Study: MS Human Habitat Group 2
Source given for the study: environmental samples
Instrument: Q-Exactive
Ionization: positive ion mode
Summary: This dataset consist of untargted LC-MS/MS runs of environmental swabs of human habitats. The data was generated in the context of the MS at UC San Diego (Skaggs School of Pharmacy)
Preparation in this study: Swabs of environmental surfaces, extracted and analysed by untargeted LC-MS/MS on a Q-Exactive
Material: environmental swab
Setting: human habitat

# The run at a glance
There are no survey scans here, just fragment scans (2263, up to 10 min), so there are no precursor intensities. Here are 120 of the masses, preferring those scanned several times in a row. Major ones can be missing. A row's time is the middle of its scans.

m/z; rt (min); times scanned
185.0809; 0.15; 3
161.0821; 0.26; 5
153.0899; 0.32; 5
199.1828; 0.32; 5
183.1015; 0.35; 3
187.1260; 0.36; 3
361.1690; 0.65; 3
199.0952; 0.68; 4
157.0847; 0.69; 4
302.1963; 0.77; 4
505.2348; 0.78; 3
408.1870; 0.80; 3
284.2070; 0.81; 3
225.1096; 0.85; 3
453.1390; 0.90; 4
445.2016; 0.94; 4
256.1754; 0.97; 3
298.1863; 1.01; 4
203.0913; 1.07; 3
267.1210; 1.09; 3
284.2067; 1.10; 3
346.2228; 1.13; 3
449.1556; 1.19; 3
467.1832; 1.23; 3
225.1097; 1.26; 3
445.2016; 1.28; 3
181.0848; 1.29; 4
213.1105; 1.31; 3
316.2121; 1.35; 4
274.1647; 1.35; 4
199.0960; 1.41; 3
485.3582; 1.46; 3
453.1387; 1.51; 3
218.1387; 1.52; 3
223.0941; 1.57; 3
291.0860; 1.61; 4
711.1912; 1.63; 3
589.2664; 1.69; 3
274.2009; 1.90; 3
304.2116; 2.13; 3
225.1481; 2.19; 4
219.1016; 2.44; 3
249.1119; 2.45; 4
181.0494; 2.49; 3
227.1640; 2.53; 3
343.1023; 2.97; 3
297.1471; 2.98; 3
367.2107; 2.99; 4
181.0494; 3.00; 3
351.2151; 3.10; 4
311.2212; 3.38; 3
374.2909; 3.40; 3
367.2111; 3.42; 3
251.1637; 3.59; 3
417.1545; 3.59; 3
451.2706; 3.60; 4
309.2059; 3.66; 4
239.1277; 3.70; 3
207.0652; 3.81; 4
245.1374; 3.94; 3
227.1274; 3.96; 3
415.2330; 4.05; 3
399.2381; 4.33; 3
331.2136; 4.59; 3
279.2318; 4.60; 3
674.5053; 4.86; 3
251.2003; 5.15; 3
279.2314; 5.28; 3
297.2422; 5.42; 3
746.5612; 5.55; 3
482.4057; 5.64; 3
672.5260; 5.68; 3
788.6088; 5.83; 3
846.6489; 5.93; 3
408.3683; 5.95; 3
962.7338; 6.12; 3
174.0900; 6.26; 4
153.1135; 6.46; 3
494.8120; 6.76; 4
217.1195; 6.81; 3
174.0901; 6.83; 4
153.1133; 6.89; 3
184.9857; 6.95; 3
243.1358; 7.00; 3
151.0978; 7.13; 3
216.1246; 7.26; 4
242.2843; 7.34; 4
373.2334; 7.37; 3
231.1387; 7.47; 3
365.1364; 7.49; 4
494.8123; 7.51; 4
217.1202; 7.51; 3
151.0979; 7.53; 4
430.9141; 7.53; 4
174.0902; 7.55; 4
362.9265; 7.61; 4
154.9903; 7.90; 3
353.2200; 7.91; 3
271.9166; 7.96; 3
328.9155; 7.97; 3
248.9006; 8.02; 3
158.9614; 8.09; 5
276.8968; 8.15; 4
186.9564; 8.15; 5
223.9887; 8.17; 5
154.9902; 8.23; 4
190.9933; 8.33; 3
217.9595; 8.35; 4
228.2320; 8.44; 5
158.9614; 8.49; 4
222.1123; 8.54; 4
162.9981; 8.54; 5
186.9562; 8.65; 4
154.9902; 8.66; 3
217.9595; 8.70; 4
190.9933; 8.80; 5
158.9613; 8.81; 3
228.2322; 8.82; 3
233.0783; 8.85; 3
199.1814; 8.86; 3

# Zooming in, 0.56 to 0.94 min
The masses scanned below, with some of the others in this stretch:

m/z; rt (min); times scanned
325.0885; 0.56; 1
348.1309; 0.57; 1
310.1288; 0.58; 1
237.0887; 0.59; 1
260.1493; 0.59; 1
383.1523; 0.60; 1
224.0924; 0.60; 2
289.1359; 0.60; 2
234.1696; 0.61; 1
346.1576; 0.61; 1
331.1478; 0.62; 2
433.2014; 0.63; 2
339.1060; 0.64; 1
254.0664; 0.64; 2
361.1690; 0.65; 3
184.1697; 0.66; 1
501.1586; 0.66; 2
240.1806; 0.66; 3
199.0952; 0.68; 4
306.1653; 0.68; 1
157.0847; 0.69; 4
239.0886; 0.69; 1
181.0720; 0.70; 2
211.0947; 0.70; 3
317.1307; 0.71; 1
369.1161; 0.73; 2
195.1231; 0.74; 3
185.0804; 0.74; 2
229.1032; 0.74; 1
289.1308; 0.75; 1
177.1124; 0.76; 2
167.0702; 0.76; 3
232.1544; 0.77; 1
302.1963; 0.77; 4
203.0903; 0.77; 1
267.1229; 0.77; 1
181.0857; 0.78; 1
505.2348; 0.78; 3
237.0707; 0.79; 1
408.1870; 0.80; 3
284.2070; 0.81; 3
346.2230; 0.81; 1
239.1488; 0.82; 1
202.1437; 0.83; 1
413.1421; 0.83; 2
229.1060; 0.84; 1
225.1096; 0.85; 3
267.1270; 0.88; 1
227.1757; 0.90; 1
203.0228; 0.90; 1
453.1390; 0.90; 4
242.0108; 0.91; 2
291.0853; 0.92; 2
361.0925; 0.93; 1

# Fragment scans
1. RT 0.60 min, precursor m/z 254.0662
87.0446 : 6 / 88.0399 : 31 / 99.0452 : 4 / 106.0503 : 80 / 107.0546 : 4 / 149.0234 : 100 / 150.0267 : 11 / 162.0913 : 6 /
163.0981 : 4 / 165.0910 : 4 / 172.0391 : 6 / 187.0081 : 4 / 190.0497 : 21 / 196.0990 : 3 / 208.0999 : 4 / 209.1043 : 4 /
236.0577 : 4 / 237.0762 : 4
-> C11H12NO6+; most likely C11H11NO6 as [M+H]+. No structure assigned. (p = 0.98).
Ranked candidates for C11H11NO6 [M+H]+:
  0.44 2-[[(1S)-1-carboxy-2-hydroxyethyl]carbamoyl]benzoic acid, O=C(O)c1ccccc1C(=O)NC(CO)C(=O)O
  0.09 2-[(2S)-2-amino-2-carboxyethoxy]carbonylbenzoic acid, NC(COC(=O)c1ccccc1C(=O)O)C(=O)O
  0.47 something else

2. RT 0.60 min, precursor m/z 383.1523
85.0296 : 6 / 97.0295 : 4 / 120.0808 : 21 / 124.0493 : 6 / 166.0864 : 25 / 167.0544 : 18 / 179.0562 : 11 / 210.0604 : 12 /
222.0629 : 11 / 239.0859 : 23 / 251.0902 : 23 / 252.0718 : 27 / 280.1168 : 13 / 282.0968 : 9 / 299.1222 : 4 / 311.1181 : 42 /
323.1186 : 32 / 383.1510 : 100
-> By mass alone: 120.0808 C8H10N+. No formula scored well. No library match.

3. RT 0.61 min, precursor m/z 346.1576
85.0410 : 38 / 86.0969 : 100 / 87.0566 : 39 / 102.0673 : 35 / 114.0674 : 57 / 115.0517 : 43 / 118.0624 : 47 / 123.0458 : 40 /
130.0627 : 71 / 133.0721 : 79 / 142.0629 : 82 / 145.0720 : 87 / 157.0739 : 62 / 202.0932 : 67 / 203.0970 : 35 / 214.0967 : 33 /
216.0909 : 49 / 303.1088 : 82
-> By mass alone: 86.0969 C5H12N+. No formula scored well. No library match.

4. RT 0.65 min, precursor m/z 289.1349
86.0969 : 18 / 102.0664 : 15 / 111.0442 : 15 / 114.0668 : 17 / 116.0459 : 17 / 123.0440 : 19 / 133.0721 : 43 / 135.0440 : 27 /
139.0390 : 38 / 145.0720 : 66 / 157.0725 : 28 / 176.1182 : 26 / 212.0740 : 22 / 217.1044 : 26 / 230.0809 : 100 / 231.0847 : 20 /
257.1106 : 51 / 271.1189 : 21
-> The ion at 145.0720 would be the monomer if this is a proton-bound dimer. Mass differences fit CH4O to 257.1106. By mass alone: 114.0668 C4H8N3O+, 102.0664 C3H8N3O+, 86.0969 C5H12N+. No formula scored well. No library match.

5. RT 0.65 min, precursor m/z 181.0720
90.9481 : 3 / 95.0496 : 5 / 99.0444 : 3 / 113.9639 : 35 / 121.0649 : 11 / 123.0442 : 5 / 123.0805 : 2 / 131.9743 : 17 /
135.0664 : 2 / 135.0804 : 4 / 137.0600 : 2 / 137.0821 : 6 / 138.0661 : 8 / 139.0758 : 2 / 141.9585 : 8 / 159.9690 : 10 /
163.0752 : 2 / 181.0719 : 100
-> Mass differences fit HNCO to 138.0661, CO2 to 137.0821. Tentative composition C7H9N4O2+.

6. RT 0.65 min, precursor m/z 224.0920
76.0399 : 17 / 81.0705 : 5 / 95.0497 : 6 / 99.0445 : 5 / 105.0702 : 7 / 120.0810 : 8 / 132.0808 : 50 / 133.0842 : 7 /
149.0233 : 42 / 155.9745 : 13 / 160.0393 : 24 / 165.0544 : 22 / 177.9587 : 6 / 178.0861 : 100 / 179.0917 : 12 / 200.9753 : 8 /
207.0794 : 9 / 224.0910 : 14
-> C11H14NO4+; most likely C11H13NO4 as [M+H]+. No structure assigned. (p = 0.96).
Ranked candidates for C11H13NO4 [M+H]+:
  0.11 2-(carboxymethylamino)-3-phenylpropanoic acid, O=C(O)CNC(Cc1ccccc1)C(=O)O
  0.89 something else

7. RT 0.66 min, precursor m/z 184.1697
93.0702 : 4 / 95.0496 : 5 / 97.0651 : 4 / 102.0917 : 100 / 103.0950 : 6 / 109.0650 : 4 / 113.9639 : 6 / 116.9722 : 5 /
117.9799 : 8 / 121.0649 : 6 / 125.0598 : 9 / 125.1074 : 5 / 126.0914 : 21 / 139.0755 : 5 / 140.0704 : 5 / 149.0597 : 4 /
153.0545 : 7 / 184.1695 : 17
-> C11H22NO+; most likely C11H21NO as [M+H]+. No structure assigned. (p = 0.74)

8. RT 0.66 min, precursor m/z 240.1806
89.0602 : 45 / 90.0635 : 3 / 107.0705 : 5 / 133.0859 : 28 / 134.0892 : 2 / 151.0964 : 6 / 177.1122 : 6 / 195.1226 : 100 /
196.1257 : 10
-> Mass differences fit C2H7N to 195.1226. Likely 3,6,9,12-Tetraoxatetradecan-1-ol, CCOCCOCCOCCOCCO (C10H22O5, [M+NH4]+). (p = 0.73). Likely class: Organooxygen compounds.
Ranked candidates for C10H22O5 [M+NH4]+:
  0.73 3,6,9,12-Tetraoxatetradecan-1-ol, CCOCCOCCOCCOCCO
  0.27 something else

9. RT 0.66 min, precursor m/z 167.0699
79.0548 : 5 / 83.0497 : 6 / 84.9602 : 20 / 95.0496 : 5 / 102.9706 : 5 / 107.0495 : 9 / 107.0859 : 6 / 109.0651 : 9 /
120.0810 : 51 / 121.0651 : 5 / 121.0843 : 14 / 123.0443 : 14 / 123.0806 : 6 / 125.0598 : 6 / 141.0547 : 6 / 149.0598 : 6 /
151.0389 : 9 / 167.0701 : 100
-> Mass differences fit H2O to 149.0598, C2H2O to 125.0598, CO2 to 123.0806, C2H4O2 to 107.0495. By mass alone: 151.0389 C8H7O3+, 125.0598 C7H9O2+, 123.0443 C7H7O2+, 109.0651 C7H9O+, 107.0495 C7H7O+. No formula scored well. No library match.

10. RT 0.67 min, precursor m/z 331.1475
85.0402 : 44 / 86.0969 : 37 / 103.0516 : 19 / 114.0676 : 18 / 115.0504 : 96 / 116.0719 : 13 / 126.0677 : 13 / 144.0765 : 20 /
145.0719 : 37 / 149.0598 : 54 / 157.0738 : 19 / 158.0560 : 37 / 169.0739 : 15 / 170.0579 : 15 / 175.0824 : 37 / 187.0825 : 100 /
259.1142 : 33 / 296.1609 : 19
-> By mass alone: 144.0765 C5H10N3O2+, 115.0504 C4H7N2O2+, 86.0969 C5H12N+, 85.0402 C3H5N2O+. No formula scored well. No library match.

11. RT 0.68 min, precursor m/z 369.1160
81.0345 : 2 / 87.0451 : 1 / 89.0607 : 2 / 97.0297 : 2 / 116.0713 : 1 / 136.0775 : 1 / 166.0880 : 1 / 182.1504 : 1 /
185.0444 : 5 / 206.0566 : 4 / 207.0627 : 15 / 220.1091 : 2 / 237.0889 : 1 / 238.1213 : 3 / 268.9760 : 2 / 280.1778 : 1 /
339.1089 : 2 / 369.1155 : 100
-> Mass differences fit C6H10O5 to 207.0627. C15H22NaO9+; most likely C15H22O9 as [M+Na]+. No structure assigned. (p = 0.71)

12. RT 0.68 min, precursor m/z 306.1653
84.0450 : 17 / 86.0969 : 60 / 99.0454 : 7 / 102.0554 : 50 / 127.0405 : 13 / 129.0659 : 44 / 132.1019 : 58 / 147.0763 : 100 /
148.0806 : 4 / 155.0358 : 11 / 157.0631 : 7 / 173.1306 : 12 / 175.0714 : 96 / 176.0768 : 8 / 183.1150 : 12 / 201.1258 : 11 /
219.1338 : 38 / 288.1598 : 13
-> C12H24N3O6+; most likely C12H23N3O6 as [M+H]+. No structure assigned. (p = 0.97).
Ranked candidates for C12H23N3O6 [M+H]+:
  0.49 Ser-Ser-Leu, CC(C)CC(NC(=O)C(CO)NC(=O)C(N)CO)C(=O)O
  0.10 Ser-Ser-Ile, CCC(C)C(NC(=O)C(CO)NC(=O)C(N)CO)C(=O)O
  0.41 something else

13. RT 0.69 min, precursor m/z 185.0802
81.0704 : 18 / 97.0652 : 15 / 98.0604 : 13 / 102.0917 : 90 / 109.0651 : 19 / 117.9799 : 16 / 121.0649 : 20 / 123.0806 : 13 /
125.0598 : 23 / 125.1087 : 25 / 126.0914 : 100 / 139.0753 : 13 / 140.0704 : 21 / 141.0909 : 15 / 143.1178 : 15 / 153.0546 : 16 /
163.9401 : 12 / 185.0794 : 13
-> Mass differences fit CH4O to 153.0546, CO2 to 141.0909, C2H4O2 to 125.0598, CH2O2 + H2O to 121.0649. C9H13O4+; most likely C9H12O4 as [M+H]+. No structure assigned. Some main peaks are unassigned, so the spectrum may be mixed.

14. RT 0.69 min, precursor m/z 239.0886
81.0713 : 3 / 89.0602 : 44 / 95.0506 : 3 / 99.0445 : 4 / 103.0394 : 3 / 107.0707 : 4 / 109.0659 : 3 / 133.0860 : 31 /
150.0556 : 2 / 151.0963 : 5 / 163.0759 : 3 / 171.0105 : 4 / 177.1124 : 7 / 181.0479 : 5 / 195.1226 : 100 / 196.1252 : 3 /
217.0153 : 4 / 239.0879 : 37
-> Tentative composition C10H16NaO5+. The call may need more than this one scan.

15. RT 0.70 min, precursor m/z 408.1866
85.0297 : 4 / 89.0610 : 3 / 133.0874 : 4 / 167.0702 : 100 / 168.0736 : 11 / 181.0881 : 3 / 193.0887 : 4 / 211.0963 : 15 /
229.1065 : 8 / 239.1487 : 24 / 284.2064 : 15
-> [M+NH4]+ of C17H26O10; a weak lead is COc1cc(CC(O)CO)cc(OC)c1OC1OC(CO)C(O)C(O)C1O or something close to it. (p = 0.51)

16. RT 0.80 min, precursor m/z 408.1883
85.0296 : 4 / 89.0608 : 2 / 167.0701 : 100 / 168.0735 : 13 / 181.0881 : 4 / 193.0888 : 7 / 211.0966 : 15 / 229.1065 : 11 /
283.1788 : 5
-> [M+NH4]+ of C17H26O10; a weak lead is COc1cc(CC(O)CO)cc(OC)c1OC1OC(CO)C(O)C(O)C1O or something close to it. (p = 0.53)

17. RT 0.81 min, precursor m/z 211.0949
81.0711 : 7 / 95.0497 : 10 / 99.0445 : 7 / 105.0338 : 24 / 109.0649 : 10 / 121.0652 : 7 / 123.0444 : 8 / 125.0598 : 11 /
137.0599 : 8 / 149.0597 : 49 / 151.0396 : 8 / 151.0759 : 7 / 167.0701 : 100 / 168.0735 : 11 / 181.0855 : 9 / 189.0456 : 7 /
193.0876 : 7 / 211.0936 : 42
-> By mass alone: 125.0598 C7H9O2+, 123.0444 C7H7O2+, 121.0652 C8H9O+, 109.0649 C7H9O+, 99.0445 C5H7O2+. No formula scored well. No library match.

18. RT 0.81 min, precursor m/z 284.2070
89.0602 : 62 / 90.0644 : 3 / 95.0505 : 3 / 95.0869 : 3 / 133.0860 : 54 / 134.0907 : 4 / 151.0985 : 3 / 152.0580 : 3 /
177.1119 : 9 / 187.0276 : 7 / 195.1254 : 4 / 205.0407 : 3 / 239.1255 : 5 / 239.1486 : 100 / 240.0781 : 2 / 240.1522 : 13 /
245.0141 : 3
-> Mass differences fit C2H7N to 239.1486. Tentative composition C12H30NO6+. The call may need more than this one scan. (p = 0.62)

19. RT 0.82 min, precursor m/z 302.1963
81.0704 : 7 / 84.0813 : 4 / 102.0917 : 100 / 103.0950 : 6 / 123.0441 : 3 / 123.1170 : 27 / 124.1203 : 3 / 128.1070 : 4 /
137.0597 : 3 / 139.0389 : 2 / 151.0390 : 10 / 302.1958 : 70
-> [M+H]+ of C15H27NO5; best candidate, uncertain: CC1(C)CC(OC(=O)CCC(=O)O)CC(C)(C)N1CCO. (p = 0.65).
Ranked candidates for C15H27NO5 [M+H]+:
  0.65 CC1(C)CC(OC(=O)CCC(=O)O)CC(C)(C)N1CCO
  0.05 CC1(C)CC(O)CC(C)(C)N1CCOC(=O)CCC(=O)O
  0.04 CCON1C(C)(C)CC(OC(=O)CCC(=O)O)CC1(C)C
  0.03 CC(O)N1C(C)(C)CC(OC(=O)CCC(=O)O)CC1(C)C
  0.23 something else

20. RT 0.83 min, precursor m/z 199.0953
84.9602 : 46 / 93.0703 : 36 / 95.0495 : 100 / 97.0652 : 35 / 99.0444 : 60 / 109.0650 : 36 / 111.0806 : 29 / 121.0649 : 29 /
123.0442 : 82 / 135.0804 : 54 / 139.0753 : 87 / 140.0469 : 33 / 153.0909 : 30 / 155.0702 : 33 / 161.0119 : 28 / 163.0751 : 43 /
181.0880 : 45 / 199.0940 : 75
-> Mass differences fit 2 H2O to 163.0751, CH2O2 to 153.0909, C2H4O2 to 139.0753, CH2O2 + H2O to 135.0804. By mass alone: 135.0804 C9H11O+, 123.0442 C7H7O2+, 99.0444 C5H7O2+, 95.0495 C6H7O+, 93.0703 C7H9+. No formula scored well. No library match.

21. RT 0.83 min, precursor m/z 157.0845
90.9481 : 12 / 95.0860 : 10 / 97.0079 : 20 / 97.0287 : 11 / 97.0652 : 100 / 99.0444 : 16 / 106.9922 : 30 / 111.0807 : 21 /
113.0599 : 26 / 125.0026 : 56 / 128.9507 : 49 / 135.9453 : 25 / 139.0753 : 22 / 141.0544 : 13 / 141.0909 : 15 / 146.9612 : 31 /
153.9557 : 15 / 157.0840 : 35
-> Mass differences fit H2O to 139.0753. By mass alone: 141.0909 C8H13O2+, 113.0599 C6H9O2+, 111.0807 C7H11O+, 99.0444 C5H7O2+, 97.0652 C6H9O+. No formula scored well. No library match.

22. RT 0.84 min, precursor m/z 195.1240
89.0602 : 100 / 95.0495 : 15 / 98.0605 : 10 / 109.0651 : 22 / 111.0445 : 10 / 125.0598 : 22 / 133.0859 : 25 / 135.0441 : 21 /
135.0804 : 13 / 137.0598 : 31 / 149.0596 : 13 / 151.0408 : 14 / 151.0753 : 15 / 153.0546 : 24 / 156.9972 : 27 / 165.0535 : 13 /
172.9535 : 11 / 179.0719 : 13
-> By mass alone: 135.0804 C9H11O+, 133.0859 C6H13O3+, 125.0598 C7H9O2+, 98.0605 C5H8NO+, 89.0602 C4H9O2+. No formula scored well. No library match.

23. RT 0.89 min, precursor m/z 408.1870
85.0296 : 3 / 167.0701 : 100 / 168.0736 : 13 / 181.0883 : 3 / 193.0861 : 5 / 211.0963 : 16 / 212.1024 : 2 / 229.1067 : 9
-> [M+NH4]+ of C17H26O10; a weak lead is COc1cc(CC(O)CO)cc(OC)c1OC1OC(CO)C(O)C(O)C1O or something close to it. (p = 0.53)

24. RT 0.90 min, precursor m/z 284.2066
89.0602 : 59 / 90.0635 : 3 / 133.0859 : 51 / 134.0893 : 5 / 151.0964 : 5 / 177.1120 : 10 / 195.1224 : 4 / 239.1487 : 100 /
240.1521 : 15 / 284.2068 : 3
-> Mass differences fit C2H7N to 239.1487. [M+NH4]+ of C12H26O6; best candidate, uncertain: 3,6,9,12,15-Pentaoxaheptadecan-1-ol, CCOCCOCCOCCOCCOCCO. (p = 0.55).
Ranked candidates for C12H26O6 [M+NH4]+:
  0.55 3,6,9,12,15-Pentaoxaheptadecan-1-ol, CCOCCOCCOCCOCCOCCO
  0.45 something else

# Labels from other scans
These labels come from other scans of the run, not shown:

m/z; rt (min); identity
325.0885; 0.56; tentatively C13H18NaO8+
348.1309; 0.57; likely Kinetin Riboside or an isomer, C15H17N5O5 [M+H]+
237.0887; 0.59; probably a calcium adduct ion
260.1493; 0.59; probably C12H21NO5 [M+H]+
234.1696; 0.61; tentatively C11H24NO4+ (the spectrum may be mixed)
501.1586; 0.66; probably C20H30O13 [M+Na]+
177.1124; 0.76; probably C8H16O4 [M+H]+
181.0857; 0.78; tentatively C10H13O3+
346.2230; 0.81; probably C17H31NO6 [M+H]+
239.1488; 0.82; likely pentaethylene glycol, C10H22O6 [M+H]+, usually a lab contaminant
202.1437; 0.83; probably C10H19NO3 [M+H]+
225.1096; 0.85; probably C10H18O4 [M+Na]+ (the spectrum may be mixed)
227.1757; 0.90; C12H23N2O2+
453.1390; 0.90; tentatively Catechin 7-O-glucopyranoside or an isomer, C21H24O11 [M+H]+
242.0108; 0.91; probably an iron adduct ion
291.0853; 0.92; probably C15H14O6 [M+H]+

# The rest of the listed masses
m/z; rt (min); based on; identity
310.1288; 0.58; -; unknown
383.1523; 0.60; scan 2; unknown
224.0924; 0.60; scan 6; probably C11H13NO4 [M+H]+
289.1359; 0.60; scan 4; unknown
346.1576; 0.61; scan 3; unknown
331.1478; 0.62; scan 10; unknown
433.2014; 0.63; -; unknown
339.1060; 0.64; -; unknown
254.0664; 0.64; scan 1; probably C11H11NO6 [M+H]+
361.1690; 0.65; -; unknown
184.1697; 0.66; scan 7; probably C11H21NO [M+H]+
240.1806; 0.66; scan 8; likely 3,6,9,12-Tetraoxatetradecan-1-ol, C10H22O5 [M+NH4]+, usually a lab contaminant
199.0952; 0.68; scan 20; unknown
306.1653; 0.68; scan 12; probably C12H23N3O6 [M+H]+
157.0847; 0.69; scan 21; unknown
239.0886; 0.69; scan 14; tentatively C10H16NaO5+
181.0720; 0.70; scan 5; tentatively C7H9N4O2+
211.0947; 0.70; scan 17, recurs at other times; unknown (perhaps background, or a peak's tail)
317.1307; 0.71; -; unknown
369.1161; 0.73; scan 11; probably C15H22O9 [M+Na]+
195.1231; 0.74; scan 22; unknown
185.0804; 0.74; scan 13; probably C9H12O4 [M+H]+ (the spectrum may be mixed)
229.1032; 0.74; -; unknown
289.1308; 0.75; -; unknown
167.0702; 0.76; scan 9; unknown
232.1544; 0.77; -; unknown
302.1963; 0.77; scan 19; tentatively CC1(C)CC(OC(=O)CCC(=O)O)CC(C)(C)N1CCO, C15H27NO5 [M+H]+, usually a lab contaminant
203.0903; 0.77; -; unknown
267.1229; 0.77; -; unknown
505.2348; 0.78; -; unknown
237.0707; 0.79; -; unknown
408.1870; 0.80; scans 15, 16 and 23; tentatively COc1cc(CC(O)CO)cc(OC)c1OC1OC(CO)C(O)C(O)C1O or an isomer, C17H26O10 [M+NH4]+
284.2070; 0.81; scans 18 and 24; tentatively 3,6,9,12,15-Pentaoxaheptadecan-1-ol, C12H26O6 [M+NH4]+, usually a lab contaminant
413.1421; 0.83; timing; probably [M+Na]+ of the molecule that gives 408.1870 (tentatively COc1cc(CC(O)CO)cc(OC)c1OC1OC(CO)C(O)C(O)C1O or an isomer)
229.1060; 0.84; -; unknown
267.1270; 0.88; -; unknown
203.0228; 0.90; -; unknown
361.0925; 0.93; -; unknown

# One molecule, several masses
- At 0.80 min, 2 masses probably come from one molecule, tentatively COc1cc(CC(O)CO)cc(OC)c1OC1OC(CO)C(O)C(O)C1O or an isomer (C17H26O10): 408.1870 [M+NH4]+ and 413.1421 [M+Na]+.